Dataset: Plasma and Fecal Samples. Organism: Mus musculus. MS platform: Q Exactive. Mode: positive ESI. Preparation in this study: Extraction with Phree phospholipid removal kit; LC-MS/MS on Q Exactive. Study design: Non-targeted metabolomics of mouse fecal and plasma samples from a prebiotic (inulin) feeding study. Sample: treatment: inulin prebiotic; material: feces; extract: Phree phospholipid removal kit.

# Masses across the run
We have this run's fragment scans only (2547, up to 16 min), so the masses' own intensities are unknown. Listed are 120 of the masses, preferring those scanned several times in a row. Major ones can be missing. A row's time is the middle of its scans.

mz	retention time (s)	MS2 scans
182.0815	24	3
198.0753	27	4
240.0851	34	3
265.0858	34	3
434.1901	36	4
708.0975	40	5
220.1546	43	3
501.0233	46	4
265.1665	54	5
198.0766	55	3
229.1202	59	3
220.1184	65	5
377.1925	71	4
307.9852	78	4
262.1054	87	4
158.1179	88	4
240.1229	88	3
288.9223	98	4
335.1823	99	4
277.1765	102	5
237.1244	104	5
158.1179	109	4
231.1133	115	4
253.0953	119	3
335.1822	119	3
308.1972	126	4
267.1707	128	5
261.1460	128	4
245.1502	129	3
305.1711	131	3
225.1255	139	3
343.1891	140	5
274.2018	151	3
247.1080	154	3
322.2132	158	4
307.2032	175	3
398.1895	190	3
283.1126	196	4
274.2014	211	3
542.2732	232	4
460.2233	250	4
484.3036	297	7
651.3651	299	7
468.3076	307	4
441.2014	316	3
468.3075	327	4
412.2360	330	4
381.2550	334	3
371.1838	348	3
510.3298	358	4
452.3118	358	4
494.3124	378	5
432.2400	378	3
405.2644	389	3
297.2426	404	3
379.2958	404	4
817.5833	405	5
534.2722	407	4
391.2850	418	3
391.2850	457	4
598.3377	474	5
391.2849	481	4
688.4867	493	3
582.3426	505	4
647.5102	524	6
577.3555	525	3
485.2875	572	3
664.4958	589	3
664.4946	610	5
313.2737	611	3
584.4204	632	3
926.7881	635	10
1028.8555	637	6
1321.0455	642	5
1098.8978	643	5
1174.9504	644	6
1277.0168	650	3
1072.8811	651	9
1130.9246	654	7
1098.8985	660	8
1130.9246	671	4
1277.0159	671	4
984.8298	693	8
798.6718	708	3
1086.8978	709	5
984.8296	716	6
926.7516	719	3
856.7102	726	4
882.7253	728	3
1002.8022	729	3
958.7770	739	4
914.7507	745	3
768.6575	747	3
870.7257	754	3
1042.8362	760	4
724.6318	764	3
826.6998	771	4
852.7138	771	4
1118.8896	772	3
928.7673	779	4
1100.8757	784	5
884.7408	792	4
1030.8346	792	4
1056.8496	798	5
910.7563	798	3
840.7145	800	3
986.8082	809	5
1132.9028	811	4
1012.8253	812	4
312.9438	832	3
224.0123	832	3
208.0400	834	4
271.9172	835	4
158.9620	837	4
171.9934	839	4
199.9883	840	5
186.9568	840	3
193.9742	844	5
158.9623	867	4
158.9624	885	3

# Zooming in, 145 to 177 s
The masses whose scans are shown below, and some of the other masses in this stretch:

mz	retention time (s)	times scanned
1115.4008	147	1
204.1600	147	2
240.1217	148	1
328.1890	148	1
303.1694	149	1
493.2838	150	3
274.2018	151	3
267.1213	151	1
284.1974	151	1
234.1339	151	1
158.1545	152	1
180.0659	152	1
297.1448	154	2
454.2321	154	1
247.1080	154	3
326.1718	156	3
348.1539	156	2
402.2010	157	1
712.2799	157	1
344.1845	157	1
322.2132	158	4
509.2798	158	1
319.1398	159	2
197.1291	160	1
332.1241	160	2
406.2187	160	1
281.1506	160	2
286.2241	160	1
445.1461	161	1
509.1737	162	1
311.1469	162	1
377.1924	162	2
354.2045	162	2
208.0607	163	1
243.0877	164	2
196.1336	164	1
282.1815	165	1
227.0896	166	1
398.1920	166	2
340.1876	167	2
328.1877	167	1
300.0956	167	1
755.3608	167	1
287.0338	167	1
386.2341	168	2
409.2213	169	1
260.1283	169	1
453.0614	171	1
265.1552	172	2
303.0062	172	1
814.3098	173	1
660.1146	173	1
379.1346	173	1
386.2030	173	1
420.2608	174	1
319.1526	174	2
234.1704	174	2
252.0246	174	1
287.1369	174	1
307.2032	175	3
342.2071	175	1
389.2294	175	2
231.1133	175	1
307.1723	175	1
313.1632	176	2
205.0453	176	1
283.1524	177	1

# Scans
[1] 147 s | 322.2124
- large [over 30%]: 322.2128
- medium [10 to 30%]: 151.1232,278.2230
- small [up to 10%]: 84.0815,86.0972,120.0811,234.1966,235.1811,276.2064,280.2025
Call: Ion formula probably C17H28N3O3+.
Peaks:
- 84.0815 = C5H10N+
- 86.0972 = C5H12N+
- 120.0811 = C8H10N+
- 151.1232 = C9H15N2+
- 234.1966 = C14H24N3+ (loss of C3H4O3)
- 235.1811 = C14H23N2O+ (loss of C3H5NO2)
- 276.2064 = C16H26N3O+ (loss of CH2O2)
- 278.2230 = C16H28N3O+ (loss of CO2)
- 280.2025 = C15H26N3O2+ (loss of C2H2O)
- 322.2128 = C17H28N3O3+ (precursor)
Possible structures for C17H27N3O3 [M+H]+ (probability):
- CC(=O)NC(CCCCNCCCCc1cccnc1)C(=O)O (in silico): 0.16
- something else: 0.84

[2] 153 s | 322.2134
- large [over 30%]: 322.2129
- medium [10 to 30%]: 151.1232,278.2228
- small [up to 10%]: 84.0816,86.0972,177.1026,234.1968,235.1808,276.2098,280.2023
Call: Ion formula probably C17H28N3O3+.
Peaks:
- 84.0816 = C5H10N+
- 86.0972 = C5H12N+
- 151.1232 = C9H15N2+
- 177.1026 = C10H13N2O+
- 234.1968 = C14H24N3+ (loss of C3H4O3)
- 235.1808 = C14H23N2O+ (loss of C3H5NO2)
- 278.2228 = C16H28N3O+ (loss of CO2)
- 280.2023 = C15H26N3O2+ (loss of C2H2O)
- 322.2129 = C17H28N3O3+ (precursor)
Possible structures for C17H27N3O3 [M+H]+ (probability):
- CC(=O)NC(CCCCNCCCCc1cccnc1)C(=O)O (in silico): 0.16
- something else: 0.84

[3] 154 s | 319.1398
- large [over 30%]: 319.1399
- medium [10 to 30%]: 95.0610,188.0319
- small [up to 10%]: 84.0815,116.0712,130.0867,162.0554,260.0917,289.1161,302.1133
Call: Likely metal adduct ion.

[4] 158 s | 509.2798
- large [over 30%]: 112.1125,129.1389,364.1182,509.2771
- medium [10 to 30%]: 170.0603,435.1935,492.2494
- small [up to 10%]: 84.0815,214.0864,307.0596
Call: Fragments with one fitting formula: 129.1389 C7H17N2+, 112.1125 C7H14N+, 84.0815 C5H10N+.

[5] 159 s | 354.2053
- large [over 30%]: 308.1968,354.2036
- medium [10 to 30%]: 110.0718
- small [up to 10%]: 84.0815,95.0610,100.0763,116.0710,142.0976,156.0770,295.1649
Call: Likely formula C17H27N3O5 ([M+H]+, ion C17H28N3O5+).
Peaks:
- 84.0815 = C5H10N+
- 95.0610 = C5H7N2+
- 100.0763 = C5H10NO+
- 110.0718 = C5H8N3+
- 116.0710 = C5H10NO2+
- 142.0976 = C6H12N3O+
- 156.0770 = C6H10N3O2+
- 295.1649 = C15H23N2O4+ (loss of C2H5NO)
- 308.1968 = C16H26N3O3+ (loss of CH2O2)
- 354.2036 = C17H28N3O5+ (precursor)
Possible structures for C17H27N3O5 [M+H]+ (probability):
- O=C(O)CCCCCCCCCC(=O)NC(Cc1cnc[nH]1)C(=O)O (in silico): 0.19
- something else: 0.81

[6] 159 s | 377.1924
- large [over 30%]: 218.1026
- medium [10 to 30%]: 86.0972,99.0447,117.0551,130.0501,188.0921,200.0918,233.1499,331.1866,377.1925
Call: Likely formula C16H28N2O8 ([M+H]+, ion C16H29N2O8+). Likely class: Carboxylic acids and derivatives.
Peaks:
- 86.0972 = C5H12N+
- 99.0447 = C5H7O2+
- 117.0551 = C5H9O3+
- 130.0501 = C5H8NO3+
- 188.0921 = C8H14NO4+
- 200.0918 = C9H14NO4+
- 218.1026 = C9H16NO5+
- 233.1499 = C10H21N2O4+
- 331.1866 = C15H27N2O6+ (loss of CH2O2)
- 377.1925 = C16H29N2O8+ (precursor)

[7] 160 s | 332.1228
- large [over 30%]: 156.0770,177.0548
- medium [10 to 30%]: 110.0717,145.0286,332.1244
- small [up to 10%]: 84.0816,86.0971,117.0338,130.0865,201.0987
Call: Likely formula C16H17N3O5 ([M+H]+, ion C16H18N3O5+). Likely class: Carboxylic acids and derivatives.
Peaks:
- 110.0717 = C5H8N3+
- 145.0286 = C9H5O2+
- 156.0770 = C6H10N3O2+
- 177.0548 = C10H9O3+
- 332.1244 = C16H18N3O5+ (precursor)
Possible structures for C16H17N3O5 [M+H]+ (probability):
- COc1cc(C=CC(=O)NC(Cc2cnc[nH]2)C(=O)O)ccc1O (in silico): 0.18
- something else: 0.82

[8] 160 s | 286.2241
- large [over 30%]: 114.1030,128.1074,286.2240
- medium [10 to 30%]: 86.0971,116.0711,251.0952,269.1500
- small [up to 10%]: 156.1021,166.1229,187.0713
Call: Ion formula probably C13H28N5O2+.
Peaks:
- 86.0971 = C5H12N+
- 114.1030 = C5H12N3+
- 116.0711 = C5H10NO2+
- 128.1074 = C7H14NO+
- 156.1021 = C8H14NO2+
- 166.1229 = C10H16NO+
- 286.2240 = C13H28N5O2+ (precursor)

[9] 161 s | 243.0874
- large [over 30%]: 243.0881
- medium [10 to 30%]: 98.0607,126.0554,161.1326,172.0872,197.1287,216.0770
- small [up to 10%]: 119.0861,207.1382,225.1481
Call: Ion formula probably C12H11N4O2+.

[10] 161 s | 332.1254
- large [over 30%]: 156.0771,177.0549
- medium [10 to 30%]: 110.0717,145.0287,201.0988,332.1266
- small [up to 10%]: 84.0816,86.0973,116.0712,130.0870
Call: Likely formula C16H17N3O5 ([M+H]+, ion C16H18N3O5+). Likely class: Carboxylic acids and derivatives.
Peaks:
- 84.0816 = C5H10N+
- 86.0973 = C5H12N+
- 110.0717 = C5H8N3+
- 116.0712 = C5H10NO2+
- 145.0287 = C9H5O2+
- 156.0771 = C6H10N3O2+
- 177.0549 = C10H9O3+
- 332.1266 = C16H18N3O5+ (precursor)
Possible structures for C16H17N3O5 [M+H]+ (probability):
- COc1cc(C=CC(=O)NC(Cc2cnc[nH]2)C(=O)O)ccc1O (in silico): 0.18
- something else: 0.82

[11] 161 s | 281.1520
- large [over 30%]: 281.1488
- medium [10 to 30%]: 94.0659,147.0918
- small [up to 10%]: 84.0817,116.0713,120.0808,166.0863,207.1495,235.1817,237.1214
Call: Fragments with one fitting formula: 147.0918 C9H11N2+, 120.0808 C8H10N+, 116.0713 C5H10NO2+, 94.0659 C6H8N+, 84.0817 C5H10N+.

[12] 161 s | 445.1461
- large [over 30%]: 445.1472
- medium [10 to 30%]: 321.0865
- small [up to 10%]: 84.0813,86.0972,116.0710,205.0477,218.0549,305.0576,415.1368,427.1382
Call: Mass differences fit CH2O to 415.1368. Fragments with one fitting formula: 116.0710 C5H10NO2+, 86.0972 C5H12N+, 84.0813 C5H10N+.

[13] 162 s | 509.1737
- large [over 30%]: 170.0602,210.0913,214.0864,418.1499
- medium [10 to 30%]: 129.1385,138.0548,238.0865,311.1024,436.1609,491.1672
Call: Fragments with one fitting formula: 129.1385 C7H17N2+.

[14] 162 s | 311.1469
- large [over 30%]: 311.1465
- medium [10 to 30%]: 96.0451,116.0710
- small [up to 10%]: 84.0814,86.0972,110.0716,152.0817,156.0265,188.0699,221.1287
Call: Fragments with one fitting formula: 152.0817 C7H10N3O+, 116.0710 C5H10NO2+, 110.0716 C5H8N3+, 96.0451 C5H6NO+, 86.0972 C5H12N+, 84.0814 C5H10N+. Candidate ion formulas, none certain: C12H19N6O4+, score 0.10.

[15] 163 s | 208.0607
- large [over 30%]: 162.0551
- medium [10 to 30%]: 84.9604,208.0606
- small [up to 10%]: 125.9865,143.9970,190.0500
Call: Likely formula C10H9NO4 ([M+H]+, ion C10H10NO4+).
Peaks:
- 162.0551 = C9H8NO2+ (loss of CH2O2)
- 208.0606 = C10H10NO4+ (precursor)

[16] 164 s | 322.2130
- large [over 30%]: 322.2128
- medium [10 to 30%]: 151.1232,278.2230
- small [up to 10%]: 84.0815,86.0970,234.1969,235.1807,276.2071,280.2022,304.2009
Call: Ion formula probably C17H28N3O3+.
Peaks:
- 84.0815 = C5H10N+
- 86.0970 = C5H12N+
- 151.1232 = C9H15N2+
- 234.1969 = C14H24N3+ (loss of C3H4O3)
- 235.1807 = C14H23N2O+ (loss of C3H5NO2)
- 276.2071 = C16H26N3O+ (loss of CH2O2)
- 278.2230 = C16H28N3O+ (loss of CO2)
- 280.2022 = C15H26N3O2+ (loss of C2H2O)
- 322.2128 = C17H28N3O3+ (precursor)
Possible structures for C17H27N3O3 [M+H]+ (probability):
- CC(=O)NC(CCCCNCCCCc1cccnc1)C(=O)O (in silico): 0.16
- something else: 0.84

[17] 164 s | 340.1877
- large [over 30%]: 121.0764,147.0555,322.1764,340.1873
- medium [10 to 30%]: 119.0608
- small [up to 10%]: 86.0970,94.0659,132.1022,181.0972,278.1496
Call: Likely formula C16H25N3O5 ([M+H]+, ion C16H26N3O5+). Likely class: Carboxylic acids and derivatives.
Peaks:
- 119.0608 = C7H7N2+
- 121.0764 = C7H9N2+
- 132.1022 = C6H14NO2+
- 147.0555 = C8H7N2O+
- 278.1496 = C14H20N3O3+ (loss of C2H6O2)
- 322.1764 = C16H24N3O4+ (loss of H2O)
- 340.1873 = C16H26N3O5+ (precursor)

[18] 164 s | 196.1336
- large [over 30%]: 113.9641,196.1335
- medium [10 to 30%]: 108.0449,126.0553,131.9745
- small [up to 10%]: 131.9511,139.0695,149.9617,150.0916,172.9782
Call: The ion is C11H18NO2+. A better scan would help confirm this.
Peaks:
- 108.0449 = C6H6NO+ (loss of C5H12O)
- 126.0553 = C6H8NO2+ (loss of C5H10)
- 150.0916 = C9H12NO+ (loss of C2H6O)
- 196.1335 = C11H18NO2+ (precursor)

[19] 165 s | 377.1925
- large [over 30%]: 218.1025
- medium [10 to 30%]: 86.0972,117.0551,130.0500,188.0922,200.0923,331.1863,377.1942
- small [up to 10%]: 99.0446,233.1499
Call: Likely formula C16H28N2O8 ([M+H]+, ion C16H29N2O8+). Likely class: Carboxylic acids and derivatives.
Peaks:
- 86.0972 = C5H12N+
- 99.0446 = C5H7O2+
- 117.0551 = C5H9O3+
- 130.0500 = C5H8NO3+
- 188.0922 = C8H14NO4+
- 200.0923 = C9H14NO4+
- 218.1025 = C9H16NO5+
- 233.1499 = C10H21N2O4+
- 331.1863 = C15H27N2O6+ (loss of CH2O2)
- 377.1942 = C16H29N2O8+ (precursor)

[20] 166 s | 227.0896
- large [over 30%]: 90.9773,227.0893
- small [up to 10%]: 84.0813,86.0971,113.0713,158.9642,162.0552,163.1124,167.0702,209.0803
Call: Fragments with one fitting formula: 84.0813 C5H10N+.

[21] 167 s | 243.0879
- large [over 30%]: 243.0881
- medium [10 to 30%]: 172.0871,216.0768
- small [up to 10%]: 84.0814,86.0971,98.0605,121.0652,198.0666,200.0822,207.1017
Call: Formula C12H10N4O2, ion [M+H]+. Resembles lumichrome (c12nc3cc(C)c(C)cc3nc1nc(O)nc2O) but not peak for peak; possibly an isomer. (Organoheterocyclic compounds > Pteridines and derivatives).
Peaks:
- 172.0871 = C10H10N3+ (loss of C2HNO2)
- 198.0666 = C11H8N3O+ (loss of CH3NO)
- 200.0822 = C11H10N3O+ (loss of HNCO)
- 216.0768 = C11H10N3O2+ (loss of HCN)
- 243.0881 = C12H11N4O2+ (precursor)

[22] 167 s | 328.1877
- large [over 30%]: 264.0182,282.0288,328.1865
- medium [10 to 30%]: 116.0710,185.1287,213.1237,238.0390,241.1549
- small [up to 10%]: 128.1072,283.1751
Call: Ion formula probably C15H26N3O5+. Much of the strong signal is not assigned to this ion.

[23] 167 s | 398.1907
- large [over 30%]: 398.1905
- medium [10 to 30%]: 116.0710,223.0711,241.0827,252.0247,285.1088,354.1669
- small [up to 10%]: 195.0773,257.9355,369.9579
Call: Ion formula probably C16H29N3NaO7+. This ion alone may not settle the call.
Peaks:
- 116.0710 = C5H10NO2+
- 195.0773 = C9H11N2O3+
- 241.0827 = C10H13N2O5+
- 285.1088 = C12H17N2O6+
- 398.1905 = C16H29N3NaO7+ (precursor)

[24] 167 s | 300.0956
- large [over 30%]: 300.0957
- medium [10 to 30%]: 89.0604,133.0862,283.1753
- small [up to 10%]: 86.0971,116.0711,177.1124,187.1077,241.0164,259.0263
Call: Fragments with one fitting formula: 133.0862 C6H13O3+, 116.0711 C5H10NO2+, 89.0604 C4H9O2+, 86.0971 C5H12N+.

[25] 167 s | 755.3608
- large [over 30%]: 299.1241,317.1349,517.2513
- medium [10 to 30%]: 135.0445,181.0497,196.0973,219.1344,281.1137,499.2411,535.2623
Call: Candidate ion formulas, none certain: C36H55N2O15+, score 0.11.

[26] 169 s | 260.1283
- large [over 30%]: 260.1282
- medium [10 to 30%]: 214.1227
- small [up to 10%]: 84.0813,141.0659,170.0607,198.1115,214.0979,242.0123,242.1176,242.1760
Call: The ion is C15H18NO3+.
Peaks:
- 84.0813 = C5H10N+
- 170.0607 = C11H8NO+ (loss of C4H10O2)
- 214.1227 = C14H16NO+ (loss of CH2O2)
- 242.1176 = C15H16NO2+ (loss of H2O)
- 260.1282 = C15H18NO3+ (precursor)

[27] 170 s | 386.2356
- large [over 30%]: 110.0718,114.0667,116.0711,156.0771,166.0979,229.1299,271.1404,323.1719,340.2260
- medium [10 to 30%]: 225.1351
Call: Fragments with one fitting formula: 166.0979 C8H12N3O+, 156.0771 C6H10N3O2+, 116.0711 C5H10NO2+.

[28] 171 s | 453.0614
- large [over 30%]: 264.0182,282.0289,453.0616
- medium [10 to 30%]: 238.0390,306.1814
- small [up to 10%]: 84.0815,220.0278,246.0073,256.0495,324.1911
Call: Fragments with one fitting formula: 84.0815 C5H10N+. Candidate ion formulas, none certain: C18H17N2O10S+, score 0.32.

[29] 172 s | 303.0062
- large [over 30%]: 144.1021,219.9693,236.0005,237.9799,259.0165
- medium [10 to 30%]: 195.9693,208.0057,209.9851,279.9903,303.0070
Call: Mass differences fit CO2 to 259.0165.

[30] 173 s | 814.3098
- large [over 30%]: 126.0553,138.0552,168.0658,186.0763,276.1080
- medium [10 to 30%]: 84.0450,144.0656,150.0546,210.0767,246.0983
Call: Likely formula C32H51N3O21 ([M+H]+, ion C32H52N3O21+). Likely class: Organooxygen compounds.
Peaks:
- 84.0450 = C4H6NO+
- 126.0553 = C6H8NO2+
- 138.0552 = C7H8NO2+
- 144.0656 = C6H10NO3+
- 150.0546 = C8H8NO2+
- 168.0658 = C8H10NO3+
- 186.0763 = C8H12NO4+
- 210.0767 = C10H12NO4+
- 246.0983 = C10H16NO6+
- 276.1080 = C11H18NO7+

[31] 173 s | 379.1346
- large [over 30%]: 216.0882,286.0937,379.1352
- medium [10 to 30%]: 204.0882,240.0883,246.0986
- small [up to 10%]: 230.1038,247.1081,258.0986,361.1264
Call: The ion is C15H19N6O6+.
Peaks:
- 247.1081 = C13H15N2O3+
- 286.0937 = C13H12N5O3+ (loss of C2H7NO3)
- 361.1264 = C15H17N6O5+ (loss of H2O)
- 379.1352 = C15H19N6O6+ (precursor)

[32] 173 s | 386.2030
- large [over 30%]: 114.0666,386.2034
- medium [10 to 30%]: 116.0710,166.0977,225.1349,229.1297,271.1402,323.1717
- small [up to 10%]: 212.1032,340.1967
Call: Likely formula C16H27N5O6 ([M+H]+, ion C16H28N5O6+). Likely class: Carboxylic acids and derivatives.
Peaks:
- 114.0666 = C4H8N3O+
- 116.0710 = C5H10NO2+
- 166.0977 = C8H12N3O+
- 212.1032 = C9H14N3O3+
- 229.1297 = C9H17N4O3+
- 271.1402 = C11H19N4O4+
- 323.1717 = C15H23N4O4+ (loss of CH5NO2)
- 386.2034 = C16H28N5O6+ (precursor)

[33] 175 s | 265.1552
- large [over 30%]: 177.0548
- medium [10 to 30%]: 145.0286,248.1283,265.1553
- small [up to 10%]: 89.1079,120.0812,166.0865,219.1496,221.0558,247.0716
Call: Feruloylputrescine, COc1cc(C=CC(=O)NCCCCN)ccc1O; C14H20N2O3, [M+H]+. No standard was run. Likely class: Cinnamic acids and derivatives.
Peaks:
- 120.0812 = C8H10N+
- 145.0286 = C9H5O2+
- 166.0865 = C9H12NO2+ (loss of C5H9NO)
- 177.0548 = C10H9O3+ feruloyl acylium
- 248.1283 = C14H18NO3+ (loss of NH3)
- 265.1553 = C14H21N2O3+ (precursor)
Possible structures for C14H20N2O3 [M+H]+ (probability):
- Feruloylputrescine, COc1cc(C=CC(=O)NCCCCN)ccc1O: 0.91
- something else: 0.09

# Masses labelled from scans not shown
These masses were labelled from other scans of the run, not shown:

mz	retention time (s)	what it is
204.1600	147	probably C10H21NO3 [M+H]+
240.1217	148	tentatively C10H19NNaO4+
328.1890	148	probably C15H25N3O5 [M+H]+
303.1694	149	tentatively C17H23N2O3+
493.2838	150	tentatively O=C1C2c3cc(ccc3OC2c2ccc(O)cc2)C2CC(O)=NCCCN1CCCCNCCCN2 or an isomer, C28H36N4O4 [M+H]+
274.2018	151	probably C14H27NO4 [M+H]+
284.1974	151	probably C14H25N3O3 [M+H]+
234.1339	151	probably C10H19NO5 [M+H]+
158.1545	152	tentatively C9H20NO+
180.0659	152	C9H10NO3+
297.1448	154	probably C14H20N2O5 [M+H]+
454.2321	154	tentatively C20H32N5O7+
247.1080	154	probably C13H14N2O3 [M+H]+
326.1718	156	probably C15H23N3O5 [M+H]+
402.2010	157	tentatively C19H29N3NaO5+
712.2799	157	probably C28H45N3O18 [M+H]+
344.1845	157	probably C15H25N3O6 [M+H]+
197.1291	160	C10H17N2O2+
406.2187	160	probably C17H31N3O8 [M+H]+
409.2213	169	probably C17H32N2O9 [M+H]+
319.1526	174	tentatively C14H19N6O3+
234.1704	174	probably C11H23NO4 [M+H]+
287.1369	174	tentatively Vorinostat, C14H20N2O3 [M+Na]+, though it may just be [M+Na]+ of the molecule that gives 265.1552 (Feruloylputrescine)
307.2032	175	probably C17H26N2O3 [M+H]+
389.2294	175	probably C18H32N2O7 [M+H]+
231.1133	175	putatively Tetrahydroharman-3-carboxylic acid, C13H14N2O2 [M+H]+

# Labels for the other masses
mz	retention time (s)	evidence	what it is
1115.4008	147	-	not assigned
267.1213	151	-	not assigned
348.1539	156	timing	probably [M+Na]+ of the molecule that gives 326.1718 (C15H23N3O5)
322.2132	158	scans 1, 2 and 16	tentatively C17H28N3O3+
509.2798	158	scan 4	not assigned
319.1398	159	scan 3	probably a metal adduct ion
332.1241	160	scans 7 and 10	probably C16H17N3O5 [M+H]+
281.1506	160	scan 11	not assigned
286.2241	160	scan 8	tentatively C13H28N5O2+
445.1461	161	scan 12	not assigned
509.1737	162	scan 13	not assigned
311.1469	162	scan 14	not assigned
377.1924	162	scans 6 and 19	probably C16H28N2O8 [M+H]+
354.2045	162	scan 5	probably C17H27N3O5 [M+H]+
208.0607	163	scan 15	probably C10H9NO4 [M+H]+
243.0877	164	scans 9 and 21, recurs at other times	tentatively lumichrome or an isomer, C12H10N4O2 [M+H]+ (perhaps background, or a peak's tail)
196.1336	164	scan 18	probably C11H18NO2+
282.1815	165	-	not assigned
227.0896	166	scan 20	not assigned
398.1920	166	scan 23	tentatively C16H29N3NaO7+
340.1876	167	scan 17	probably C16H25N3O5 [M+H]+
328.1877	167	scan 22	tentatively C15H26N3O5+ (the spectrum may be mixed)
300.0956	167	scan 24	not assigned
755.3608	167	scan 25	not assigned
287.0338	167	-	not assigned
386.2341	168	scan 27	not assigned
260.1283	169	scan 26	C15H18NO3+
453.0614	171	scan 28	not assigned
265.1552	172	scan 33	Feruloylputrescine, C14H20N2O3 [M+H]+
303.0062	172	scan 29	not assigned
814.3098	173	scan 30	probably C32H51N3O21 [M+H]+
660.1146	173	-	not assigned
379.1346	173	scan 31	C15H19N6O6+
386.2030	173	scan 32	probably C16H27N5O6 [M+H]+
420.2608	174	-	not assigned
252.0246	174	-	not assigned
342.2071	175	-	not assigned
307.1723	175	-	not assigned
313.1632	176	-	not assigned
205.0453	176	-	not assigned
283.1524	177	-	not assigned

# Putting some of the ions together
- At 156 s, 2 masses probably come from one molecule, C15H23N3O5: 326.1718 [M+H]+ and 348.1539 [M+Na]+.